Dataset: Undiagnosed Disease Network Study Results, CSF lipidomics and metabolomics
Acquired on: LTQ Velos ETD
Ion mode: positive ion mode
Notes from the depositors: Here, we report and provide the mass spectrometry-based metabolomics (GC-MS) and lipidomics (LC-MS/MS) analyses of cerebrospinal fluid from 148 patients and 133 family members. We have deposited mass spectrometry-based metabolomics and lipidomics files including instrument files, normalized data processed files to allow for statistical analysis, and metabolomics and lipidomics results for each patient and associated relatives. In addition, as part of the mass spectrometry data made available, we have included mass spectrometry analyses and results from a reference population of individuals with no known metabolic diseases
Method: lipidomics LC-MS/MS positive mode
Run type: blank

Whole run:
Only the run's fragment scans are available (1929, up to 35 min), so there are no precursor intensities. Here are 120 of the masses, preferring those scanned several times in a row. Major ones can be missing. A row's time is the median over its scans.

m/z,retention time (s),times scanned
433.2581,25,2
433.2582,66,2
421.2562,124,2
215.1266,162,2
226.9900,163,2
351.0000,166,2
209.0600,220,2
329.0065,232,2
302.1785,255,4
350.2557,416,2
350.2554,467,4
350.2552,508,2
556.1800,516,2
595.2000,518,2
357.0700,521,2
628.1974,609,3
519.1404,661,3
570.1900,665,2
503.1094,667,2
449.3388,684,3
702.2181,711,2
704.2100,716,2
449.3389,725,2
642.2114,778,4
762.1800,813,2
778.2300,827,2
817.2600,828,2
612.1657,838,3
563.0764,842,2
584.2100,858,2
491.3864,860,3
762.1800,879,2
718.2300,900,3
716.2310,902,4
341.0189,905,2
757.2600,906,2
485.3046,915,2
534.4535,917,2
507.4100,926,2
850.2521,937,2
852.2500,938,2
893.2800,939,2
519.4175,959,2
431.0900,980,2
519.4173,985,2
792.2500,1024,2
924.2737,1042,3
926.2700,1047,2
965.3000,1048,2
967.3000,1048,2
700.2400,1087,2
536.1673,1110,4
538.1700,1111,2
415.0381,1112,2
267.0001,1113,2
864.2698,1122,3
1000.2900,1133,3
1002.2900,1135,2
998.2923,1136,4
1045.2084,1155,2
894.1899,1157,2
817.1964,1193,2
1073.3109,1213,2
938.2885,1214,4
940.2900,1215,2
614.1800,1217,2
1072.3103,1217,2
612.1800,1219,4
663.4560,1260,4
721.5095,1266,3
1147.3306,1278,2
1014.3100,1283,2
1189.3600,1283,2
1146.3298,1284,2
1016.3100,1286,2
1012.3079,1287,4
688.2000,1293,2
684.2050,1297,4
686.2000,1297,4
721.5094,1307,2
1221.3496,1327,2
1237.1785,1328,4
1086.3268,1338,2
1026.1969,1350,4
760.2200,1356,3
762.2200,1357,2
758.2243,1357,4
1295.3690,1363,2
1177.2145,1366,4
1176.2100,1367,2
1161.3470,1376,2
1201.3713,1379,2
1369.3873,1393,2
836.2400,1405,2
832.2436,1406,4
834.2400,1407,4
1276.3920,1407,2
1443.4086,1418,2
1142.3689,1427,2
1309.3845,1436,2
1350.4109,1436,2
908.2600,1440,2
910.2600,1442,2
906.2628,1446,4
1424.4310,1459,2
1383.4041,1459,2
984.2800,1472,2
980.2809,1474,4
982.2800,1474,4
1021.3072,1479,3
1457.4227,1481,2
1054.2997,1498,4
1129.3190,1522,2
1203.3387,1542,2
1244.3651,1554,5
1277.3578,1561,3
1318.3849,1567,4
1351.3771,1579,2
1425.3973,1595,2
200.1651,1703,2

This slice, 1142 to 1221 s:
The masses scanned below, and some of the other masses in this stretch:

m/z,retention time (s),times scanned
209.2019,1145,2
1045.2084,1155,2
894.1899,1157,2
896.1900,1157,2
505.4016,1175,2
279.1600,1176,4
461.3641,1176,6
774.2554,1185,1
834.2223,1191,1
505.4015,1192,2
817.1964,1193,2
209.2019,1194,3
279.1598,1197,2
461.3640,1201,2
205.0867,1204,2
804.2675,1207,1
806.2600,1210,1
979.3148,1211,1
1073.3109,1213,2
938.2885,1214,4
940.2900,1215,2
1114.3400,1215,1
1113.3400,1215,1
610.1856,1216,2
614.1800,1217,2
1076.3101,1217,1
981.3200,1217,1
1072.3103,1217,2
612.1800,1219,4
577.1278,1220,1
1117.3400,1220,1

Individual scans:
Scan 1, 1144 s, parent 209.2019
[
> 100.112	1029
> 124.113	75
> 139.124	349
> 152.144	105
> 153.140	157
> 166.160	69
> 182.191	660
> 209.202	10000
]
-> C13H25N2+; most likely C13H24N2 as [M+H]+. No structure assigned. Estimated probability 0.82.
Fragment ions: 100.112 C6H14N+ loss of C7H11N; 124.113 C8H14N+ loss of C5H11N; 139.124 C8H15N2+ loss of C5H10; 152.144 C10H18N+ loss of C3H7N; 153.140 C9H17N2+ loss of C4H8; 166.160 C11H20N+ loss of C2H5N; 182.191 C12H24N+ loss of HCN; 209.202 C13H25N2+ (precursor)

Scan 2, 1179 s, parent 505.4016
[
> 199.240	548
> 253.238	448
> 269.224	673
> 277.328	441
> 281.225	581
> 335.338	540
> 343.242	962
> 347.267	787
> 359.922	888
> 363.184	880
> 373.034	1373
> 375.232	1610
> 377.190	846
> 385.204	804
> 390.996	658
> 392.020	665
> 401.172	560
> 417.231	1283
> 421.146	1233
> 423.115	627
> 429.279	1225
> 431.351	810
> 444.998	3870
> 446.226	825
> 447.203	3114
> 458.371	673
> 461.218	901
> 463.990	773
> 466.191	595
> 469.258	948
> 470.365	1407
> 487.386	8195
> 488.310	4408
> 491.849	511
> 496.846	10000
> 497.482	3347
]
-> Best ion formula, uncertain: C30H53N2O4+. This scan alone may not settle the call.

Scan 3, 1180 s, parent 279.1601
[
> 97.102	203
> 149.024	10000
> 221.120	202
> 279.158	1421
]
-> C16H23O4+; most likely C16H22O4 as [M+H]+. No structure assigned. Estimated probability 0.82. Likely class: Benzene and substituted derivatives.
Fragment ions: 149.024 C8H5O3+ loss of C8H18O; 279.158 C16H23O4+ (precursor)

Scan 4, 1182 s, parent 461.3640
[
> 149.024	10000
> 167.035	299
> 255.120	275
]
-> C29H49O4+; most likely C29H48O4 as [M+H]+. No structure assigned. Estimated probability 0.90. Likely class: Benzene and substituted derivatives.
Ranked candidates for C29H48O4 [M+H]+: 1-O-decyl 2-O-undecyl benzene-1,2-dicarboxylate, CCCCCCCCCCCOC(=O)c1ccccc1C(=O)OCCCCCCCCCC 16%; 2-henicosoxycarbonylbenzoic acid, CCCCCCCCCCCCCCCCCCCCCOC(=O)c1ccccc1C(=O)O 10%; 2-O-heptan-2-yl 1-O-tetradecyl benzene-1,2-dicarboxylate, CCCCCCCCCCCCCCOC(=O)c1ccccc1C(=O)OC(C)CCCCC 3%; none of these 71%
Fragment ions: 149.024 C8H5O3+

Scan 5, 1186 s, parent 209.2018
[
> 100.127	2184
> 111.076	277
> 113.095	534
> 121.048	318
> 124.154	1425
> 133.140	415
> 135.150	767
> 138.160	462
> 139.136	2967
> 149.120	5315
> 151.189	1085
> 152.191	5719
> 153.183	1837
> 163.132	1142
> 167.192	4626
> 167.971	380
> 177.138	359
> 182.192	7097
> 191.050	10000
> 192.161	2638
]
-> Composition C13H25N2+; not identified further. This scan alone may not settle the call.

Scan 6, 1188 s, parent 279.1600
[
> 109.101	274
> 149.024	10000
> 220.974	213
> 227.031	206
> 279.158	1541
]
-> C16H23O4+; most likely C16H22O4 as [M+H]+. No structure assigned. Estimated probability 0.90. Likely class: Benzene and substituted derivatives.
Fragment ions: 149.024 C8H5O3+ loss of C8H18O; 279.158 C16H23O4+ (precursor)

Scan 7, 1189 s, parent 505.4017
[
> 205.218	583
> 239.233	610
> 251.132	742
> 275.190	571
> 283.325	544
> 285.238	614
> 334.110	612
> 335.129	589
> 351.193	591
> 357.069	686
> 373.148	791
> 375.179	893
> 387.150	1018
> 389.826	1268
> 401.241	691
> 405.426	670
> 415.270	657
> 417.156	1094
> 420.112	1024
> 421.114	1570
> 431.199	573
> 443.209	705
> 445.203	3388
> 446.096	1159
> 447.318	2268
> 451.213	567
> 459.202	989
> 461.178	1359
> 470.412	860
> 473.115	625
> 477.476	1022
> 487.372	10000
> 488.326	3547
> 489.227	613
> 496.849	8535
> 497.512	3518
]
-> Best ion formula, uncertain: C30H53N2O4+. This scan alone may not settle the call.

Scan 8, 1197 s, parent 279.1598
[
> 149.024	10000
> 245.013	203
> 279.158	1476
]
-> C16H23O4+; most likely C16H22O4 as [M+H]+. No structure assigned. Estimated probability 0.81. Likely class: Benzene and substituted derivatives.
Ranked candidates for C16H22O4 [M+H]+: Diisobutyl phthalate, CC(C)COC(=O)c1ccccc1C(=O)OCC(C)C 15%; Octyl hydrogen phthalate, CCCCCCCCOC(=O)c1ccccc1C(=O)O 6%; Dibutyl phthalate, CCCCOC(=O)c1ccccc1C(=O)OCCCC 6%; none of these 73%
Fragment ions: 149.024 C8H5O3+ loss of C8H18O; 279.158 C16H23O4+ (precursor)

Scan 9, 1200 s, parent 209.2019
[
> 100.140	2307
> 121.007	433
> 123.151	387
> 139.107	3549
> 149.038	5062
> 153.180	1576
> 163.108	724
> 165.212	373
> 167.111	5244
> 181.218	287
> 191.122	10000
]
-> Composition C13H25N2+; not identified further. This scan alone may not settle the call.

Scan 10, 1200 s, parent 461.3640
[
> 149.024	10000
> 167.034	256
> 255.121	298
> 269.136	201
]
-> C29H49O4+; most likely C29H48O4 as [M+H]+. No structure assigned. Estimated probability 0.98. Likely class: Benzene and substituted derivatives.
Ranked candidates for C29H48O4 [M+H]+: 1-O-decyl 2-O-undecyl benzene-1,2-dicarboxylate, CCCCCCCCCCCOC(=O)c1ccccc1C(=O)OCCCCCCCCCC 23%; 2-henicosoxycarbonylbenzoic acid, CCCCCCCCCCCCCCCCCCCCCOC(=O)c1ccccc1C(=O)O 11%; none of these 66%
Fragment ions: 149.024 C8H5O3+

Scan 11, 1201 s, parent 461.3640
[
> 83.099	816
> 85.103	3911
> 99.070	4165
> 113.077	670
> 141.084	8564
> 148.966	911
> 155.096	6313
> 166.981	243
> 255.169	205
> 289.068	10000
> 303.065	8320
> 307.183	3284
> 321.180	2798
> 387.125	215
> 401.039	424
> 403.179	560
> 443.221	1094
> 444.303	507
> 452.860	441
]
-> Composition C29H49O4+; not identified further. This scan alone may not settle the call. Much of the strong signal is not assigned to this ion.

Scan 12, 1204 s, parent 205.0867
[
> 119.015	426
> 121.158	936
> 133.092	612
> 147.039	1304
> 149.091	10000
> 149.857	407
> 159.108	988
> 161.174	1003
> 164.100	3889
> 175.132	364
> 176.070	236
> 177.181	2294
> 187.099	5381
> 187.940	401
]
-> Best ion formula, uncertain: C12H13O3+. This scan alone may not settle the call. Much of the strong signal is not assigned to this ion.

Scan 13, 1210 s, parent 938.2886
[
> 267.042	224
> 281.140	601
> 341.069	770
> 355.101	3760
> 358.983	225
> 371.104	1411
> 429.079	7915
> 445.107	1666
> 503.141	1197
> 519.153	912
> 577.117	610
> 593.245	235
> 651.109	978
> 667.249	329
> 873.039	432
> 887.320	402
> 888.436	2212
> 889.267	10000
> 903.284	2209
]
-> Reads as siloxane background ion. This scan alone may not settle the call. Estimated probability 0.93.

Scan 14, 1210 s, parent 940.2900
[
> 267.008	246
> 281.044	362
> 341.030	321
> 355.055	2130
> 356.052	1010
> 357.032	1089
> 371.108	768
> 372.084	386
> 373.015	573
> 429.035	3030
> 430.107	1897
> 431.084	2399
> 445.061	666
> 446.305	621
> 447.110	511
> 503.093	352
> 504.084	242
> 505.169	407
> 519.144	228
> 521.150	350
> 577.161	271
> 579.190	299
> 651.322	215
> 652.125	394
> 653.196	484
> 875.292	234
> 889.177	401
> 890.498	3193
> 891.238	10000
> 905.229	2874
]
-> Reads as siloxane background ion. This scan alone may not settle the call. Estimated probability 0.93.

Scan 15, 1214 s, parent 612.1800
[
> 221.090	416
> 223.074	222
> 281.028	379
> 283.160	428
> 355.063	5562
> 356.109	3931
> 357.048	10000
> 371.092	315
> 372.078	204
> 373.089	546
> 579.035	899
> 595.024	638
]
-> Reads as siloxane background ion. This scan alone may not settle the call. Estimated probability 0.92.

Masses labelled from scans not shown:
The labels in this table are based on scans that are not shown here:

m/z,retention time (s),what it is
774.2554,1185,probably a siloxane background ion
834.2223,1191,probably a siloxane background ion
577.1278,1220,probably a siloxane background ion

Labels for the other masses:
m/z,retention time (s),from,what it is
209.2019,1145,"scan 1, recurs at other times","probably C13H24N2 [M+H]+ (perhaps background, or a peak's tail)"
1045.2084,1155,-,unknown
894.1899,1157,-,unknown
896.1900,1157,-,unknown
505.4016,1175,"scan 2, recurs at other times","tentatively C30H53N2O4+ (perhaps background, or a peak's tail)"
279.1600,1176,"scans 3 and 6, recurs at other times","probably C16H22O4 [M+H]+ (perhaps background, or a peak's tail)"
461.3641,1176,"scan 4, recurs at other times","probably C29H48O4 [M+H]+ (perhaps background, or a peak's tail)"
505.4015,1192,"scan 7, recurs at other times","tentatively C30H53N2O4+ (perhaps background, or a peak's tail)"
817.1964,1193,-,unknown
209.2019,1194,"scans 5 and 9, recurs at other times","probably C13H25N2+ (perhaps background, or a peak's tail)"
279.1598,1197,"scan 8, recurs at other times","probably C16H22O4 [M+H]+ (perhaps background, or a peak's tail)"
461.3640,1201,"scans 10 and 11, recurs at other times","probably C29H48O4 [M+H]+ (perhaps background, or a peak's tail)"
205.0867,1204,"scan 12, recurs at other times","tentatively C12H13O3+ (the spectrum may be mixed) (perhaps background, or a peak's tail)"
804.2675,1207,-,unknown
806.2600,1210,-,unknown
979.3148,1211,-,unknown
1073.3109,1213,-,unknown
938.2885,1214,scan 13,probably a siloxane background ion
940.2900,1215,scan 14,probably a siloxane background ion
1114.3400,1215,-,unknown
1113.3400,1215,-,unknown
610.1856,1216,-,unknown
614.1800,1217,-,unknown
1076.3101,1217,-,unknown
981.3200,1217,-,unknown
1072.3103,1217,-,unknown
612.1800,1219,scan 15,probably a siloxane background ion
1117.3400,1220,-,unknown